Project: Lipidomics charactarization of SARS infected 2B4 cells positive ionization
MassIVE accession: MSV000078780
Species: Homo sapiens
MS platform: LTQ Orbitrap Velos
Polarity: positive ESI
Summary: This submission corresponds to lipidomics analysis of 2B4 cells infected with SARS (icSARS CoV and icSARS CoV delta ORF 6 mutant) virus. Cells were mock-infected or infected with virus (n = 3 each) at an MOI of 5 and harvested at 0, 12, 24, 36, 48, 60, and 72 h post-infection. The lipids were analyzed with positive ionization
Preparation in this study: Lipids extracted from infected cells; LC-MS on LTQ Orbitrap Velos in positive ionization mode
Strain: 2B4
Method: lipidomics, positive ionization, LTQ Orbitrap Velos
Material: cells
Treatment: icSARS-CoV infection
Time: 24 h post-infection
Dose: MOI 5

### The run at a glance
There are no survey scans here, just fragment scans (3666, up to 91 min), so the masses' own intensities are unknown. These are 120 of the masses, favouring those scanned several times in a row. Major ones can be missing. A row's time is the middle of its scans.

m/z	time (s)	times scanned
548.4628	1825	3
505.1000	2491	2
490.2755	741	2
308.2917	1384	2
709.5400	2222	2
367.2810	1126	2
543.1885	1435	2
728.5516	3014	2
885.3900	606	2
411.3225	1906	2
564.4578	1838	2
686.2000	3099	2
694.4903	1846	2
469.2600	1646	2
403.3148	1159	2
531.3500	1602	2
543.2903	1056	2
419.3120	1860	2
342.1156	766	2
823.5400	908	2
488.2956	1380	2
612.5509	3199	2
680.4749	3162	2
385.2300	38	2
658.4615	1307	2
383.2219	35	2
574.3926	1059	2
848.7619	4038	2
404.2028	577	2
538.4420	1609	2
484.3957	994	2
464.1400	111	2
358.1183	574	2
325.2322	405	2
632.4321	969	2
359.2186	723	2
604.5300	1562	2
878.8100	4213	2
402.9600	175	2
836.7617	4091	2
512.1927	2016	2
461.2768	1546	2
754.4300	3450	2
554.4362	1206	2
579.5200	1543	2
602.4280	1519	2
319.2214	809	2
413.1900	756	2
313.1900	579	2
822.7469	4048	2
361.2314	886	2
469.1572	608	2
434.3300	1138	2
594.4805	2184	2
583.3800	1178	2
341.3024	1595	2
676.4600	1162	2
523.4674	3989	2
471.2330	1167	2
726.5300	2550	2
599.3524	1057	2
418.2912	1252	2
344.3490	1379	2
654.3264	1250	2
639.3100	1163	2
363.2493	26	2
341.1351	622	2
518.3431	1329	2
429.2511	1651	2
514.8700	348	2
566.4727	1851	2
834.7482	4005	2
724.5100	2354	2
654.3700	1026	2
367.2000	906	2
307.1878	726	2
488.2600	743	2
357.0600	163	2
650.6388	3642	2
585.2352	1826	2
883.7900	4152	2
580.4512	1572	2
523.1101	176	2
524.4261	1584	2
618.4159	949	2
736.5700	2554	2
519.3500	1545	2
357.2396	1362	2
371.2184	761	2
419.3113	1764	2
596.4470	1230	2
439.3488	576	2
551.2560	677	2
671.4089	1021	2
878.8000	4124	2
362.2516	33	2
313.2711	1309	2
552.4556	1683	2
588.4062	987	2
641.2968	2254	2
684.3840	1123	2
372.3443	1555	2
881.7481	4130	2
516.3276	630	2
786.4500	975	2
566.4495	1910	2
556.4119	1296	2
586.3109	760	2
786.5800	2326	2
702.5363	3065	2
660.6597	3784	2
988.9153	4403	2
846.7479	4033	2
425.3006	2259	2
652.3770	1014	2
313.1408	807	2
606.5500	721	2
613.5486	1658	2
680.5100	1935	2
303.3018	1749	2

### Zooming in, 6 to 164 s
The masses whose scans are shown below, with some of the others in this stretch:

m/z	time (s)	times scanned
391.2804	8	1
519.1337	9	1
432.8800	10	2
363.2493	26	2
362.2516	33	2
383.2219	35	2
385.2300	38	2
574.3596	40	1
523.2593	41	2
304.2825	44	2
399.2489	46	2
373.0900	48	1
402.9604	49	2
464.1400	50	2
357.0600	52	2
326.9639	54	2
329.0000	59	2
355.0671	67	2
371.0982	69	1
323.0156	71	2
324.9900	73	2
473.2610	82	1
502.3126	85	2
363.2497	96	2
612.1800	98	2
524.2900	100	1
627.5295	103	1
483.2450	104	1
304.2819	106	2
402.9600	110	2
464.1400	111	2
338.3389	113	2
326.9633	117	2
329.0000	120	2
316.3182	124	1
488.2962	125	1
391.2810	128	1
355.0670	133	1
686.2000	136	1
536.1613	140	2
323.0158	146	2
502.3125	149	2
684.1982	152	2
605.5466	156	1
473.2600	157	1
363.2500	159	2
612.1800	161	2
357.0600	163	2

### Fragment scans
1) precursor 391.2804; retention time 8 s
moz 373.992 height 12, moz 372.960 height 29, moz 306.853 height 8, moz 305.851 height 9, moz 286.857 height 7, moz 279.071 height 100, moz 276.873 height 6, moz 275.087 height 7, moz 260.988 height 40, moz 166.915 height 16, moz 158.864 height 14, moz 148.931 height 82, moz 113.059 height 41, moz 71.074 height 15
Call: Ion formula probably C24H39O4+. Some main peaks are unassigned, so the spectrum may be mixed.

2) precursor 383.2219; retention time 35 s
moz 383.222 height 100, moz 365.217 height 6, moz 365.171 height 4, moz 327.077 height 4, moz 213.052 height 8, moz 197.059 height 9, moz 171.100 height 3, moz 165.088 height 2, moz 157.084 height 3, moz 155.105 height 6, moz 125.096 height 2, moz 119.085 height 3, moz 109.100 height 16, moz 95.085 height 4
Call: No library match. No confident formula. Fragments with one fitting formula: 171.100 C9H15O3+, 155.105 C9H15O2+, 119.085 C9H11+, 109.100 C8H13+, 95.085 C7H11+.

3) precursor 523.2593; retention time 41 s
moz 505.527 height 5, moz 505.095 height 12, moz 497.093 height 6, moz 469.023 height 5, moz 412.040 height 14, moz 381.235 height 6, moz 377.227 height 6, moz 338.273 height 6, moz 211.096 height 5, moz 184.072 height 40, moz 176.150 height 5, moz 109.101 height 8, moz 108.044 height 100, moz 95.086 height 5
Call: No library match. No confident formula. Fragments with one fitting formula: 109.101 C8H13+, 108.044 C6H6NO+, 95.086 C7H11+.

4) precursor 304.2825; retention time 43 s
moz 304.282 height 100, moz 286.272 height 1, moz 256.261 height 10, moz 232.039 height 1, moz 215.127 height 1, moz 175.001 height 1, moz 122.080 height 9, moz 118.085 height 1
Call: Assigned product ions: 256.261 C16H34NO+, 122.080 C4H12NO3+. Tentatively N,N-bis(2-hydroxyethyl)tridecan-1-amine oxide, CCCCCCCCCCCCC[N+]([O-])(CCO)CCO or a related isomer (C17H37NO3, [M+H]+).
Possible structures for C17H37NO3 [M+H]+ (probability): 0.39 N,N-bis(2-hydroxyethyl)tridecan-1-amine oxide, CCCCCCCCCCCCC[N+]([O-])(CCO)CCO; 0.61 none of these

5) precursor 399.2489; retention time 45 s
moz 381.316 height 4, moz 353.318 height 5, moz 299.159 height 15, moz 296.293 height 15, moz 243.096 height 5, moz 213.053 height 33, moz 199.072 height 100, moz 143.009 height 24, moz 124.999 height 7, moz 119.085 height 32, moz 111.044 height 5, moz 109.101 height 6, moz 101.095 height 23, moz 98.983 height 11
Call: [M+H]+ of C18H39O7P; best candidate, uncertain: Tri(butoxyethyl)phosphate, CCCCOCCOP(=O)(OCCOCCCC)OCCOCCCC. Likely class: Organic phosphoric acids and derivatives.
Possible structures for C18H39O7P [M+H]+ (probability): 0.61 Tri(butoxyethyl)phosphate, CCCCOCCOP(=O)(OCCOCCCC)OCCOCCCC; 0.05 tris[1-(2-methylpropoxy)ethyl] phosphate, CC(C)COC(C)OP(=O)(OC(C)OCC(C)C)OC(C)OCC(C)C; 0.03 tris[2-(2-methylpropoxy)ethyl] phosphate, CC(C)COCCOP(=O)(OCCOCC(C)C)OCCOCC(C)C; 0.31 none of these

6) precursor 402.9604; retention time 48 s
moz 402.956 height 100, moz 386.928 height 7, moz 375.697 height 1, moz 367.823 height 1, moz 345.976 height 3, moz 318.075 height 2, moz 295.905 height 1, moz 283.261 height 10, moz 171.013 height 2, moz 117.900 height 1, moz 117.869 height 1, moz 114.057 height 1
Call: Reads as inorganic or metal-containing ion. A better scan would help confirm this.

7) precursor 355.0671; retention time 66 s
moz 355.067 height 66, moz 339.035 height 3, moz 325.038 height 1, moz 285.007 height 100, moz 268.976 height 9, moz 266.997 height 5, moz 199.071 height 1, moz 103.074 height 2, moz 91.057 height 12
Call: Reads as siloxane background ion.

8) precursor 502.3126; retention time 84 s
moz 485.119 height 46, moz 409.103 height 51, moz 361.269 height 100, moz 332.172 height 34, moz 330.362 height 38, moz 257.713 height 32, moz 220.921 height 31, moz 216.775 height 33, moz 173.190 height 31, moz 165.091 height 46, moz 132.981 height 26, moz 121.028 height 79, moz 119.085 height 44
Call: Ion formula probably C29H44NO6+. A better scan would help confirm this.

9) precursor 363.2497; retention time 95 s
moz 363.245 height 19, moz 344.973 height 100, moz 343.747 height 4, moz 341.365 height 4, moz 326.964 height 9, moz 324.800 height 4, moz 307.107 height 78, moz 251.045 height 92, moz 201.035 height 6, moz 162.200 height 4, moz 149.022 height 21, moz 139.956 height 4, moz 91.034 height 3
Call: Ion formula probably C22H35O4+. Some main peaks are unassigned, so the spectrum may be mixed.

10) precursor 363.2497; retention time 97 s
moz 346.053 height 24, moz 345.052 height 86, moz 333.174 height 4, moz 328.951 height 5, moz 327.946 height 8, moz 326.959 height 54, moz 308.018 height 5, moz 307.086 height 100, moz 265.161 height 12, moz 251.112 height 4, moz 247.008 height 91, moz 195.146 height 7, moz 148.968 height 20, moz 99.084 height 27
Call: Ion formula probably C22H35O4+. Some main peaks are unassigned, so the spectrum may be mixed.

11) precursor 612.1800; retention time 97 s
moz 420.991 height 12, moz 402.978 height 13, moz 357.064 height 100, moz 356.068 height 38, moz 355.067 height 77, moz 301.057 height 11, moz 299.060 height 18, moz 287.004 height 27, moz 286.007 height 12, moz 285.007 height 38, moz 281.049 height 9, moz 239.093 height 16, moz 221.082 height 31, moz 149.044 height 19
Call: Reads as siloxane background ion. A better scan would help confirm this.

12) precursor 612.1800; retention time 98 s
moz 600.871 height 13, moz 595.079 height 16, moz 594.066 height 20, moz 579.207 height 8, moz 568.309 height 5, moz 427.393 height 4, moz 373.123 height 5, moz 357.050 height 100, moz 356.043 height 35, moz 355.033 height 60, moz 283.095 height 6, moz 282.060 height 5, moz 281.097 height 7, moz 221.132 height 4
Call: Reads as siloxane background ion. A better scan would help confirm this.

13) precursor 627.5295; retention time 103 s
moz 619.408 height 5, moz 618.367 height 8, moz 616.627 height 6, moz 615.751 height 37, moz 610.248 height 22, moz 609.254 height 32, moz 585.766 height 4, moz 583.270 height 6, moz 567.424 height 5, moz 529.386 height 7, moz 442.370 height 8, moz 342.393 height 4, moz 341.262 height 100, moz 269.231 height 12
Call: Ion formula probably C41H71O4+. Some main peaks are unassigned, so the spectrum may be mixed.

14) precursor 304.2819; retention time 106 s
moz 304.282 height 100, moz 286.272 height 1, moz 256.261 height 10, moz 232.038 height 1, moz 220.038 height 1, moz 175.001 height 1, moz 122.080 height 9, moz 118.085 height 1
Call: Tentatively N,N-bis(2-hydroxyethyl)tridecan-1-amine oxide, CCCCCCCCCCCCC[N+]([O-])(CCO)CCO or a related isomer (C17H37NO3, [M+H]+).
Possible structures for C17H37NO3 [M+H]+ (probability): 0.39 N,N-bis(2-hydroxyethyl)tridecan-1-amine oxide, CCCCCCCCCCCCC[N+]([O-])(CCO)CCO; 0.61 none of these

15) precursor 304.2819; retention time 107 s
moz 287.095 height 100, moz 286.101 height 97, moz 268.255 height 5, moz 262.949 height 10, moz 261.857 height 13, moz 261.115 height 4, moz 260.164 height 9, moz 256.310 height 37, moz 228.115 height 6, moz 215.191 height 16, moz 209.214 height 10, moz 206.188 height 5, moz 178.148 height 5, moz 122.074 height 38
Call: Ion formula probably C17H38NO3+. Some main peaks are unassigned, so the spectrum may be mixed.

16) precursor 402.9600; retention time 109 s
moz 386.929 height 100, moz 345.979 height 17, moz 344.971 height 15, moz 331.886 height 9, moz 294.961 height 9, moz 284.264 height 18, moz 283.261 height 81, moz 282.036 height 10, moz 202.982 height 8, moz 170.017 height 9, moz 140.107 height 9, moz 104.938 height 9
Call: Reads as inorganic or metal-containing ion. A better scan would help confirm this.

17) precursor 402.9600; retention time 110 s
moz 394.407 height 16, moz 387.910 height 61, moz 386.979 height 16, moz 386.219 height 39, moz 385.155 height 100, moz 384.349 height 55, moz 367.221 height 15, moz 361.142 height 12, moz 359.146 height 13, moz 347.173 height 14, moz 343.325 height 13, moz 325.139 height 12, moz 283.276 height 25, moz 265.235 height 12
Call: Reads as inorganic or metal-containing ion. A better scan would help confirm this.

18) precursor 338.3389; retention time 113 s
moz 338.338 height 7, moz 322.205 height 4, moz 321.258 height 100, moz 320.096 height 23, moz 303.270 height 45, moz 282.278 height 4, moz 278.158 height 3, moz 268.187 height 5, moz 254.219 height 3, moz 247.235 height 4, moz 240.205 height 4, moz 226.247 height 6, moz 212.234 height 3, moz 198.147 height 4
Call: The ion is C22H44NO+. A better scan would help confirm this. Some main peaks are unassigned, so the spectrum may be mixed.

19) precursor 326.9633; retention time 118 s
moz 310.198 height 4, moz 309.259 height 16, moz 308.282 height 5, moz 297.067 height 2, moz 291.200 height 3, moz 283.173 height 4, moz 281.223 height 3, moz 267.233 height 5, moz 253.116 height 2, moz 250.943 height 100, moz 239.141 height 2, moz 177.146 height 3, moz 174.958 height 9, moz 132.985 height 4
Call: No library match. Tentative formulas, best first: C10H9FKN2O3S2+, score 0.51. The first would be C10H9FN2O3S2 as [M+K]+.

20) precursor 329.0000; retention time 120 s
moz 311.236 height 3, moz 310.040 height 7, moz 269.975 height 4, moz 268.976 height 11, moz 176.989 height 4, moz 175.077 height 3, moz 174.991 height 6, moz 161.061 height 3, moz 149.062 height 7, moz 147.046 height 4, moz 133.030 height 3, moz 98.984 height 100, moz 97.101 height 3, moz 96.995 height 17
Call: Tentatively sultiame, NS(=O)(=O)c1ccc(N2CCCCS2(=O)=O)cc1 or a related isomer (C10H14N2O4S2, [M+K]+).
Possible structures for C10H14N2O4S2 [M+K]+ (probability): 0.43 sultiame, NS(=O)(=O)c1ccc(N2CCCCS2(=O)=O)cc1; 0.57 none of these

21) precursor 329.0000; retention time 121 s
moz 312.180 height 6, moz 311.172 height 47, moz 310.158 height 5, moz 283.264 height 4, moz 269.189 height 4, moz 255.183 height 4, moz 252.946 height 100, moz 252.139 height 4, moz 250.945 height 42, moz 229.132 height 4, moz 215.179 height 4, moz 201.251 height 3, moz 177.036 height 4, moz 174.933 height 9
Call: Reads as inorganic or metal-containing ion. A better scan would help confirm this.

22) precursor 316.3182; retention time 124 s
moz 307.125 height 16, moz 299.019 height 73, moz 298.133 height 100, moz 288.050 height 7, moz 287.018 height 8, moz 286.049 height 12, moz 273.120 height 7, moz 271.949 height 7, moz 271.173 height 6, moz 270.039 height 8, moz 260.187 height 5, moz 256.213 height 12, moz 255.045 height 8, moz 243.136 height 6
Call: Ion formula probably C19H42NO2+. Some main peaks are unassigned, so the spectrum may be mixed.

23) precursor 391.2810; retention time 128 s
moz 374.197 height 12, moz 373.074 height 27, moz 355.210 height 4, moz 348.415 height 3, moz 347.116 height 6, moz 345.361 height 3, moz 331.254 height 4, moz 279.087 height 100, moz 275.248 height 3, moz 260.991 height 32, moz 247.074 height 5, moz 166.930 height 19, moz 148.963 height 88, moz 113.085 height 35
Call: Ion formula probably C24H39O4+. A better scan would help confirm this. Some main peaks are unassigned, so the spectrum may be mixed.

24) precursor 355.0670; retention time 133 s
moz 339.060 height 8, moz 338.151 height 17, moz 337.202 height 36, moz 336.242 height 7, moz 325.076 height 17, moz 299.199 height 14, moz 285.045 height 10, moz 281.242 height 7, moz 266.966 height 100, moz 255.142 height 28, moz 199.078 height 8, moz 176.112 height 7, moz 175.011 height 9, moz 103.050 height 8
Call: Reads as siloxane background ion. A better scan would help confirm this.

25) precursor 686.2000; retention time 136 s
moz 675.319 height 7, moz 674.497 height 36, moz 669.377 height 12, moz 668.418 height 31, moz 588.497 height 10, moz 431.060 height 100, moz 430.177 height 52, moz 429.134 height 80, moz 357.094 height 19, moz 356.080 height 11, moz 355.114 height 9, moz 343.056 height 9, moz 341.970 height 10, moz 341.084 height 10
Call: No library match. Tentative formulas, best first: C33H36NO15+, score 0.09.

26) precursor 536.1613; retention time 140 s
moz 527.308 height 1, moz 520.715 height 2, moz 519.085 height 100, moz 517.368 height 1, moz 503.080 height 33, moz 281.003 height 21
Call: Reads as siloxane background ion. A better scan would help confirm this.

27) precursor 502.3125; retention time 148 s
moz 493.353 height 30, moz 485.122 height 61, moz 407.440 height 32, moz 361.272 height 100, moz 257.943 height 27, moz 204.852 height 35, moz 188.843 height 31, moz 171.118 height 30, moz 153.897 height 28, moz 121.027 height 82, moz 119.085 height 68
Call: Ion formula probably C29H44NO6+. A better scan would help confirm this.

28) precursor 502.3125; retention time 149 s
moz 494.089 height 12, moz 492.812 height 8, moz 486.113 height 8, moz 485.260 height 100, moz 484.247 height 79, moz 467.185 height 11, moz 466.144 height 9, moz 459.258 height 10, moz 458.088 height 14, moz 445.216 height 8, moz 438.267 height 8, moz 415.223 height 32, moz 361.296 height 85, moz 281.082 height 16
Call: Ion formula probably C29H44NO6+. A better scan would help confirm this. Some main peaks are unassigned, so the spectrum may be mixed.

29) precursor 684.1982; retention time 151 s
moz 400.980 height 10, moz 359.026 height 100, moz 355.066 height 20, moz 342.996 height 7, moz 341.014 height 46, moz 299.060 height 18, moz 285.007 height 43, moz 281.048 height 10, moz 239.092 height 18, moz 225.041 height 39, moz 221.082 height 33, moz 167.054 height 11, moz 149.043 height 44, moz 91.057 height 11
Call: Reads as siloxane background ion.

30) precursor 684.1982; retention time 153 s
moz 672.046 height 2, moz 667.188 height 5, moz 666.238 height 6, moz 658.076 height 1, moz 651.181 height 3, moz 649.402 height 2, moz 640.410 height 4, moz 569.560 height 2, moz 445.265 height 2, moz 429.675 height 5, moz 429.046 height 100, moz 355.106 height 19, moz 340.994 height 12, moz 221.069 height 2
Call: Reads as siloxane background ion. A better scan would help confirm this.

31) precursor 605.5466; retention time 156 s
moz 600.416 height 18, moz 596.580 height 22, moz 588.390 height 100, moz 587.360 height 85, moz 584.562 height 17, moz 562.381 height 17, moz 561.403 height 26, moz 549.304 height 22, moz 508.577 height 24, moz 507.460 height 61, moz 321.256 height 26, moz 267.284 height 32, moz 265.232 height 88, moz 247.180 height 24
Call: Ion formula probably C39H73O4+. A better scan would help confirm this.

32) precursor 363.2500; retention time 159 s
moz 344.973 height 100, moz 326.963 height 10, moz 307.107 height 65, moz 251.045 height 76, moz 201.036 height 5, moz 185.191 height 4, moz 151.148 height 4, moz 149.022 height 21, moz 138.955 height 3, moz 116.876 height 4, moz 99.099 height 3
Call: Ion formula probably C22H35O4+. Some main peaks are unassigned, so the spectrum may be mixed.

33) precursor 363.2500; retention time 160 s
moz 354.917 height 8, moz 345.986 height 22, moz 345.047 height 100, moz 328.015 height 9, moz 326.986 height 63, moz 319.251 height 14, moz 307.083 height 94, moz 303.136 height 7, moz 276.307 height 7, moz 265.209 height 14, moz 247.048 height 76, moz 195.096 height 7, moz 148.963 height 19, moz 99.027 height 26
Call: Ion formula probably C22H35O4+. A better scan would help confirm this. Some main peaks are unassigned, so the spectrum may be mixed.

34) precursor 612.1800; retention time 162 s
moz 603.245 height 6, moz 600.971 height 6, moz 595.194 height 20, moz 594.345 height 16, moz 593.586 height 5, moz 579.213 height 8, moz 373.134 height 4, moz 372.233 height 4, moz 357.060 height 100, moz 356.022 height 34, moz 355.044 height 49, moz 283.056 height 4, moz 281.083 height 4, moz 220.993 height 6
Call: Reads as siloxane background ion. A better scan would help confirm this.

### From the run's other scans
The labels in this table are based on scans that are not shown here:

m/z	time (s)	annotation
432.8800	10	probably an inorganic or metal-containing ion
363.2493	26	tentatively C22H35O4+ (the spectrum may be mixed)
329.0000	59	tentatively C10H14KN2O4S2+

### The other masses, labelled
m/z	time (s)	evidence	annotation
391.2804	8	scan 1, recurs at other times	tentatively C24H39O4+ (the spectrum may be mixed) (perhaps background, or a peak's tail)
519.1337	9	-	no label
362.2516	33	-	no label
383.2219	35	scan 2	no label
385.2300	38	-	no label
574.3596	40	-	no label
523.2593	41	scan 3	no label
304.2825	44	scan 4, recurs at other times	tentatively N,N-bis(2-hydroxyethyl)tridecan-1-amine oxide or an isomer, C17H37NO3 [M+H]+, usually a lab contaminant (perhaps background, or a peak's tail)
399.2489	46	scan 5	tentatively Tri(butoxyethyl)phosphate, C18H39O7P [M+H]+, usually a lab contaminant
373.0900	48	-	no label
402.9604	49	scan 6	probably an inorganic or metal-containing ion
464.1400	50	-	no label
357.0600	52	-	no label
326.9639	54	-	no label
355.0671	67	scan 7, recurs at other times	probably a siloxane background ion (perhaps background, or a peak's tail)
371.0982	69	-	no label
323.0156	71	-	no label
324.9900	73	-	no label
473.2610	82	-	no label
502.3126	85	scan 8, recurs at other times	tentatively C29H44NO6+ (perhaps background, or a peak's tail)
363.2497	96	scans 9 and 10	tentatively C22H35O4+ (the spectrum may be mixed)
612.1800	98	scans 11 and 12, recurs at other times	probably a siloxane background ion (perhaps background, or a peak's tail)
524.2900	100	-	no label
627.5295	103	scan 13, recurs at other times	tentatively C41H71O4+ (the spectrum may be mixed) (perhaps background, or a peak's tail)
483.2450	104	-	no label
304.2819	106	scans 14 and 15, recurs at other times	tentatively N,N-bis(2-hydroxyethyl)tridecan-1-amine oxide or an isomer, C17H37NO3 [M+H]+, usually a lab contaminant (perhaps background, or a peak's tail)
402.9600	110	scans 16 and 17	probably an inorganic or metal-containing ion
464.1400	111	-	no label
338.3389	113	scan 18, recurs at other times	probably C22H44NO+ (the spectrum may be mixed) (perhaps background, or a peak's tail)
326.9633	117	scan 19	no label
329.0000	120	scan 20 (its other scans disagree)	tentatively sultiame or an isomer, C10H14N2O4S2 [M+K]+
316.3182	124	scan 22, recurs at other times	tentatively C19H42NO2+ (the spectrum may be mixed) (perhaps background, or a peak's tail)
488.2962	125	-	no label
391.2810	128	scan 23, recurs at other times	tentatively C24H39O4+ (the spectrum may be mixed) (perhaps background, or a peak's tail)
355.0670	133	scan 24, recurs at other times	probably a siloxane background ion (perhaps background, or a peak's tail)
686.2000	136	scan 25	no label
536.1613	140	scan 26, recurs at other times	probably a siloxane background ion (perhaps background, or a peak's tail)
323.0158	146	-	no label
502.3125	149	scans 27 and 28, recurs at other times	tentatively C29H44NO6+ (perhaps background, or a peak's tail)
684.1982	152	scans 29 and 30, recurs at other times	probably a siloxane background ion (perhaps background, or a peak's tail)
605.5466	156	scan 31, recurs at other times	tentatively C39H73O4+ (perhaps background, or a peak's tail)
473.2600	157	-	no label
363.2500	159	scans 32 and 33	tentatively C22H35O4+ (the spectrum may be mixed)
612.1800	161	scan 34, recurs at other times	probably a siloxane background ion (perhaps background, or a peak's tail)
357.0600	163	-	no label